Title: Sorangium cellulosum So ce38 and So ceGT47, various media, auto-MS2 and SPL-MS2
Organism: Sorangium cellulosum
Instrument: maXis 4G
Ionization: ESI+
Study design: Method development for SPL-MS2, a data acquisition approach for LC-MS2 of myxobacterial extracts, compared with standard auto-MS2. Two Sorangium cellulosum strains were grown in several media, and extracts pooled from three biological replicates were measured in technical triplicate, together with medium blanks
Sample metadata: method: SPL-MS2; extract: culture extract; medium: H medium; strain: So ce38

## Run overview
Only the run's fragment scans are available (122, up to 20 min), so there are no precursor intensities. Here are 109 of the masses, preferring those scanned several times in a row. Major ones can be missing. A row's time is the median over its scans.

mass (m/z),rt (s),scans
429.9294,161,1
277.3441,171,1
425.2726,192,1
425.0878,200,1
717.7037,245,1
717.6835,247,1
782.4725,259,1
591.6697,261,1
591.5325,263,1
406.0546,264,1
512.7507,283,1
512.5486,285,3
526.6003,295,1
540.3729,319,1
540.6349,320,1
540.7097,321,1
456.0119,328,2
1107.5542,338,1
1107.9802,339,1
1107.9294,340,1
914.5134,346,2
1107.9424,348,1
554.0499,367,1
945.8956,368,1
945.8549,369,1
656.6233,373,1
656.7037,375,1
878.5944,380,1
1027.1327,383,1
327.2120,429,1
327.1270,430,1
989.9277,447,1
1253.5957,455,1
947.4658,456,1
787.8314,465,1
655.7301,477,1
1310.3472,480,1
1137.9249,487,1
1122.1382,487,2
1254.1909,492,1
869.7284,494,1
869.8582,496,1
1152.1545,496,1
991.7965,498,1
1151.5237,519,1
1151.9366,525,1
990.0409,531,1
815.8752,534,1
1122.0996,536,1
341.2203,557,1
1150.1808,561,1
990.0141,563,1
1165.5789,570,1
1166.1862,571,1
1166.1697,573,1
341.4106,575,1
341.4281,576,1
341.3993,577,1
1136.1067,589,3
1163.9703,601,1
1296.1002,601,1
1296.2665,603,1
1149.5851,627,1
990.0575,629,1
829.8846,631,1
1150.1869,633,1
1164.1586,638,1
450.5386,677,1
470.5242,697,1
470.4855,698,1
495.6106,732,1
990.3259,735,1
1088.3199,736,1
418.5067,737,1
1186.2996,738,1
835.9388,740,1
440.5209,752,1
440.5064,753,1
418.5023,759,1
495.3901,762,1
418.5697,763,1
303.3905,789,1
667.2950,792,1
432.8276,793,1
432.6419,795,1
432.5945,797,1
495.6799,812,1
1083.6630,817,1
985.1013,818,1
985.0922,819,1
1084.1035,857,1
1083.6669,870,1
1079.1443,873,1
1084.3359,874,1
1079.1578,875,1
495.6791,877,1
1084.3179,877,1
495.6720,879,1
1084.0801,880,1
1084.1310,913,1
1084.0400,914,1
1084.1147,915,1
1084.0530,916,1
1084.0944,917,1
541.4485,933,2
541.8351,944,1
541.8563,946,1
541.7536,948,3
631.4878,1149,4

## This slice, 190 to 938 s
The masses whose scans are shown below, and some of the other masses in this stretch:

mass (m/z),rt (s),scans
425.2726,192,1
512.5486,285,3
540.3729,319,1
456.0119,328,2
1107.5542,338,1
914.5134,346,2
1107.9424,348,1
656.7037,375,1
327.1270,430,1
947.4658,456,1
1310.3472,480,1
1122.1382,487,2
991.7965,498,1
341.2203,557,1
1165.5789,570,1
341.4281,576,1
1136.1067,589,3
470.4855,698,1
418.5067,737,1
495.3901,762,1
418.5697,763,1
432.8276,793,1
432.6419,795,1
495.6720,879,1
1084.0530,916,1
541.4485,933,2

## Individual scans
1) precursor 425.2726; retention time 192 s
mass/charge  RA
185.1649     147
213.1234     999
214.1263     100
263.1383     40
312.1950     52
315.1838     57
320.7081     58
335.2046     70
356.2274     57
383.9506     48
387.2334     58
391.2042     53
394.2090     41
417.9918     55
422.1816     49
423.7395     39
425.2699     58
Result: C21H37N4O5+; most likely C21H36N4O5 as [M+H]+. No structure assigned. A better scan would help confirm this. Estimated probability 0.79.
Ranked candidates for C21H36N4O5 [M+H]+:
  CC(C)CC(N)C(=O)NC(C(=O)N1CCCC1C(=O)N1CCCC1C(=O)O)C(C)C, p=0.17
  CCC(C)C(N)C(=O)NC(C(=O)N1CCCC1C(=O)N1CCCC1C(=O)O)C(C)C (in silico), p=0.03
  not listed, p=0.80
Peaks:
  m/z 312.1950 C20H26NO2+
  m/z 213.1234 C10H17N2O3+
  m/z 185.1649 C10H21N2O+

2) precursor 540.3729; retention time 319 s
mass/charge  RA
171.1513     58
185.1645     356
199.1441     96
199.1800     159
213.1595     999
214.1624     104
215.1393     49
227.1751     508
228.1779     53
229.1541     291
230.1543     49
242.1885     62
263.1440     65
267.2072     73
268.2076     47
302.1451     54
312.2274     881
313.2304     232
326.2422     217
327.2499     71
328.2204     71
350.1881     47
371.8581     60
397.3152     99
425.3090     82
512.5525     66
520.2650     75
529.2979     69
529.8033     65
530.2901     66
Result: C27H50N5O6+; most likely C27H49N5O6 as [M+H]+. No structure assigned. Estimated probability 0.98.
Peaks:
  m/z 425.3090 C22H41N4O4+
  m/z 397.3152 C21H41N4O3+
  m/z 328.2204 C11H30N5O6+
  m/z 326.2422 C17H32N3O3+
  m/z 312.2274 C16H30N3O3+
  m/z 302.1451 C11H20N5O5+
  m/z 268.2076 C19H26N+
  m/z 267.2072 C15H27N2O2+
  m/z 263.1440 C19H19O+
  m/z 242.1885 C17H24N+
  m/z 230.1543 C15H20NO+
  m/z 229.1541 C11H21N2O3+
  m/z 227.1751 C12H23N2O2+
  m/z 215.1393 C10H19N2O3+
  m/z 213.1595 C11H21N2O2+
  m/z 199.1800 C11H23N2O+
  m/z 199.1441 C10H19N2O2+
  m/z 185.1645 C10H21N2O+

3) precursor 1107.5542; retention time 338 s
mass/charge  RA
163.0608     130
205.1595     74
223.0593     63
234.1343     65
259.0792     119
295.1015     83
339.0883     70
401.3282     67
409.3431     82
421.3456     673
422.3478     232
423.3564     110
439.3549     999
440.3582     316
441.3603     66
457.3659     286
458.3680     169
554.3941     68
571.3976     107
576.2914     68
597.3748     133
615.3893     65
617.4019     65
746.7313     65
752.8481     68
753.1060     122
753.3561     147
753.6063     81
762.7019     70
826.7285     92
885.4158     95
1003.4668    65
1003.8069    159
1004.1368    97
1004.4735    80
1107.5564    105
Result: [M+H]+ of C53H86O24; probably Soyasaponin A2, CC1(C)CC2C3=CCC4C5(C)CCC(OC6OC(C(=O)O)C(O)C(O)C6OC6OC(CO)C(O)C(O)C6O)C(C)(CO)C5CCC4(C)C3(C)CCC2(C)C(OC2OCC(O)C(OC3OC(CO)C(O)C(O)C3O)C2O)C1O or a near isomer. Estimated probability 0.74.
Ranked candidates for C53H86O24 [M+H]+:
  Soyasaponin A2, CC1(C)CC2C3=CCC4C5(C)CCC(OC6OC(C(=O)O)C(O)C(O)C6OC6OC(CO)C(O)C(O)C6O)C(C)(CO)C5CCC4(C)C3(C)CCC2(C)C(OC2OCC(O)C(OC3OC(CO)C(O)C(O)C3O)C2O)C1O, p=0.45
  CC1(C)CC2C3=CCC4C5(C)CCC(OC6OC(C(=O)O)C(O)C(O)C6OC6OC(CO)C(O)C(O)C6O)C(C)(CO)C5CCC4(C)C3(C)CCC2(C)C(OC2OCC(O)C(O)C2OC2OC(CO)C(O)C(O)C2O)C1O, p=0.12
  CC1(C)CC2C3=CCC4C5(C)CCC(OC6OC(C(=O)O)C(O)C(O)C6OC6OC(CO)C(O)C(O)C6OC6OC(CO)C(O)C(O)C6O)C(C)(CO)C5CCC4(C)C3(C)CCC2(C)C(OC2OCC(O)C(O)C2O)C1O, p=0.11
  not listed, p=0.32
Peaks:
  m/z 1107.5564 precursor
  m/z 1003.4668 C48H75O22+
  m/z 753.3561 C34H57O18+
  m/z 617.4019 C36H57O8+
  m/z 615.3893 C36H55O8+
  m/z 457.3659 C30H49O3+
  m/z 439.3549 C30H47O2+
  m/z 421.3456 C30H45O+
  m/z 409.3431 C29H45O+
  m/z 401.3282 C23H45O5+
  m/z 339.0883 C19H15O6+
  m/z 295.1015 C11H19O9+
  m/z 259.0792 C11H15O7+
  m/z 223.0593 C11H11O5+
  m/z 205.1595 C14H21O+
  m/z 163.0608 C6H11O5+

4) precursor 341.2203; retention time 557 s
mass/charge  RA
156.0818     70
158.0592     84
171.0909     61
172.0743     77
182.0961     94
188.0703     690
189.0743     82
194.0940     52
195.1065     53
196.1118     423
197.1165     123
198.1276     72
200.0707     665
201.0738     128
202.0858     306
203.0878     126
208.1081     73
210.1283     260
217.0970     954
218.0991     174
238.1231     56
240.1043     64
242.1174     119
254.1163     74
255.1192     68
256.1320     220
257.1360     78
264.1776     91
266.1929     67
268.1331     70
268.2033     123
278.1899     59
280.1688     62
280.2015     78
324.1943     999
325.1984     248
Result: C21H29N2O2+; most likely C21H28N2O2 as [M+H]+. No structure assigned. Estimated probability 0.98.
Ranked candidates for C21H28N2O2 [M+H]+:
  CC(C)=CCCC(C)=CCc1cccc2[nH]cc(CC(N)C(=O)O)c12, p=0.21
  3-geranyl-2,3-dihydro-2,N(alpha)-cyclo-tryptophan, CC(C)=CCCC(C)=CCC12CC(C(=O)O)NC1Nc1ccccc12, p=0.05
  CC(C)=CCCC(C)=CCc1cccc2c(CC(N)C(=O)O)c[nH]c12, p=0.04
  CC(C)=CCCC(C)=CCn1cc(CC(N)C(=O)O)c2ccccc21, p=0.04
  CC(C)=CCc1ccc(CC=C(C)C)c2c(CC(N)C(=O)O)c[nH]c12, p=0.03
  not listed, p=0.63
Peaks:
  m/z 324.1943 C21H26NO2+
  m/z 280.1688 C19H22NO+
  m/z 278.1899 C20H24N+
  m/z 268.1331 C17H18NO2+
  m/z 256.1320 C16H18NO2+
  m/z 254.1163 C16H16NO2+
  m/z 242.1174 C15H16NO2+
  m/z 238.1231 C16H16NO+
  m/z 217.0970 C12H13N2O2+
  m/z 210.1283 C15H16N+
  m/z 202.0858 C12H12NO2+
  m/z 200.0707 C12H10NO2+
  m/z 198.1276 C14H16N+
  m/z 196.1118 C14H14N+
  m/z 188.0703 C11H10NO2+
  m/z 182.0961 C13H12N+
  m/z 172.0743 C11H10NO+
  m/z 171.0909 C11H11N2+
  m/z 158.0592 C10H8NO+
  m/z 156.0818 C11H10N+

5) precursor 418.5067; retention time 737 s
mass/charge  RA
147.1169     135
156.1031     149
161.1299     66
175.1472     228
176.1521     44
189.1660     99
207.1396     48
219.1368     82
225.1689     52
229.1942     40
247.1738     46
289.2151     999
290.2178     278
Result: Fragments with one fitting formula: 156.1031 C8H14NO2+, 147.1169 C11H15+.

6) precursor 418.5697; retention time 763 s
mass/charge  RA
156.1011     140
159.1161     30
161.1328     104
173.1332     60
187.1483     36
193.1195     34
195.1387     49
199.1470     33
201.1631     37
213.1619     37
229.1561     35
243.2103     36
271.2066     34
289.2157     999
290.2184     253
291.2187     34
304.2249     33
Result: Fragments with one fitting formula: 173.1332 C13H17+, 161.1328 C12H17+.

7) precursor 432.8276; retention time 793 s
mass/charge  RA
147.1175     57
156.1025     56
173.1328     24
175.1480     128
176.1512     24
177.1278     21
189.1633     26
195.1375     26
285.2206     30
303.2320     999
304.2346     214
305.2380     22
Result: Fragments with one fitting formula: 156.1025 C8H14NO2+, 147.1175 C11H15+.

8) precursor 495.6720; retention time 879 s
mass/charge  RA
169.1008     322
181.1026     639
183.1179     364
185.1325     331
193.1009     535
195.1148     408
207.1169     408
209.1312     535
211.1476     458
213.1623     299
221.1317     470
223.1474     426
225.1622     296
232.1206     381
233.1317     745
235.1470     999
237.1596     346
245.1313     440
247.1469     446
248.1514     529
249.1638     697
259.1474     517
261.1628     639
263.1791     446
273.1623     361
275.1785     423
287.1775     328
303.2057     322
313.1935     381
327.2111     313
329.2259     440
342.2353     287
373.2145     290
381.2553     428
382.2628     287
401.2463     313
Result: Fragments with one fitting formula: 169.1008 C13H13+.

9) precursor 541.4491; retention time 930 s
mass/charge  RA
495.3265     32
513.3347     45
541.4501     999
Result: Ion formula probably C38H57N2+. A better scan would help confirm this.

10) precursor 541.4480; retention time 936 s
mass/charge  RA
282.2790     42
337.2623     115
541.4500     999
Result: Ion formula probably C38H57N2+. A better scan would help confirm this. Estimated probability 0.83.
Ranked candidates for C38H56N2 [M+H]+:
  Sandacrabin A, CC(C)=CCCC(C)=CCCC(C)=CCn1c(C=C(C)CCC=C(C)CCC=C(C)C)nc2cc(C)c(C)cc21, p=0.29
  2,3,5,6-tetrakis(octa-2,7-dienyl)benzene-1,4-diamine, C=CCCCC=CCc1c(N)c(CC=CCCCC=C)c(CC=CCCCC=C)c(N)c1CC=CCCCC=C, p=0.06
  not listed, p=0.65
Peaks:
  m/z 541.4500 precursor
  m/z 337.2623 C23H33N2+

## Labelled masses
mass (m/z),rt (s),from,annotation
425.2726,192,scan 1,probably C21H36N4O5 [M+H]+
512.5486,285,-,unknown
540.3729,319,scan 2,probably C27H49N5O6 [M+H]+
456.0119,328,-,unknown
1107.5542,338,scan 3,"likely Soyasaponin A2 or an isomer, C53H86O24 [M+H]+"
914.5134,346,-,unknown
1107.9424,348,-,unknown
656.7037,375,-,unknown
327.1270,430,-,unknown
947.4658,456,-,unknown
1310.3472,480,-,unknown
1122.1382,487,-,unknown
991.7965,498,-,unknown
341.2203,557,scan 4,probably C21H28N2O2 [M+H]+
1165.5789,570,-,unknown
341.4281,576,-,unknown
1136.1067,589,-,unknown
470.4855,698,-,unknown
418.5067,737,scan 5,unknown
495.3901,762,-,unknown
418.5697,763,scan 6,unknown
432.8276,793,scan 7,unknown
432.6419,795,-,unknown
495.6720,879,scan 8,unknown
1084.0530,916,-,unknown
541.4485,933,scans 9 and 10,tentatively C38H57N2+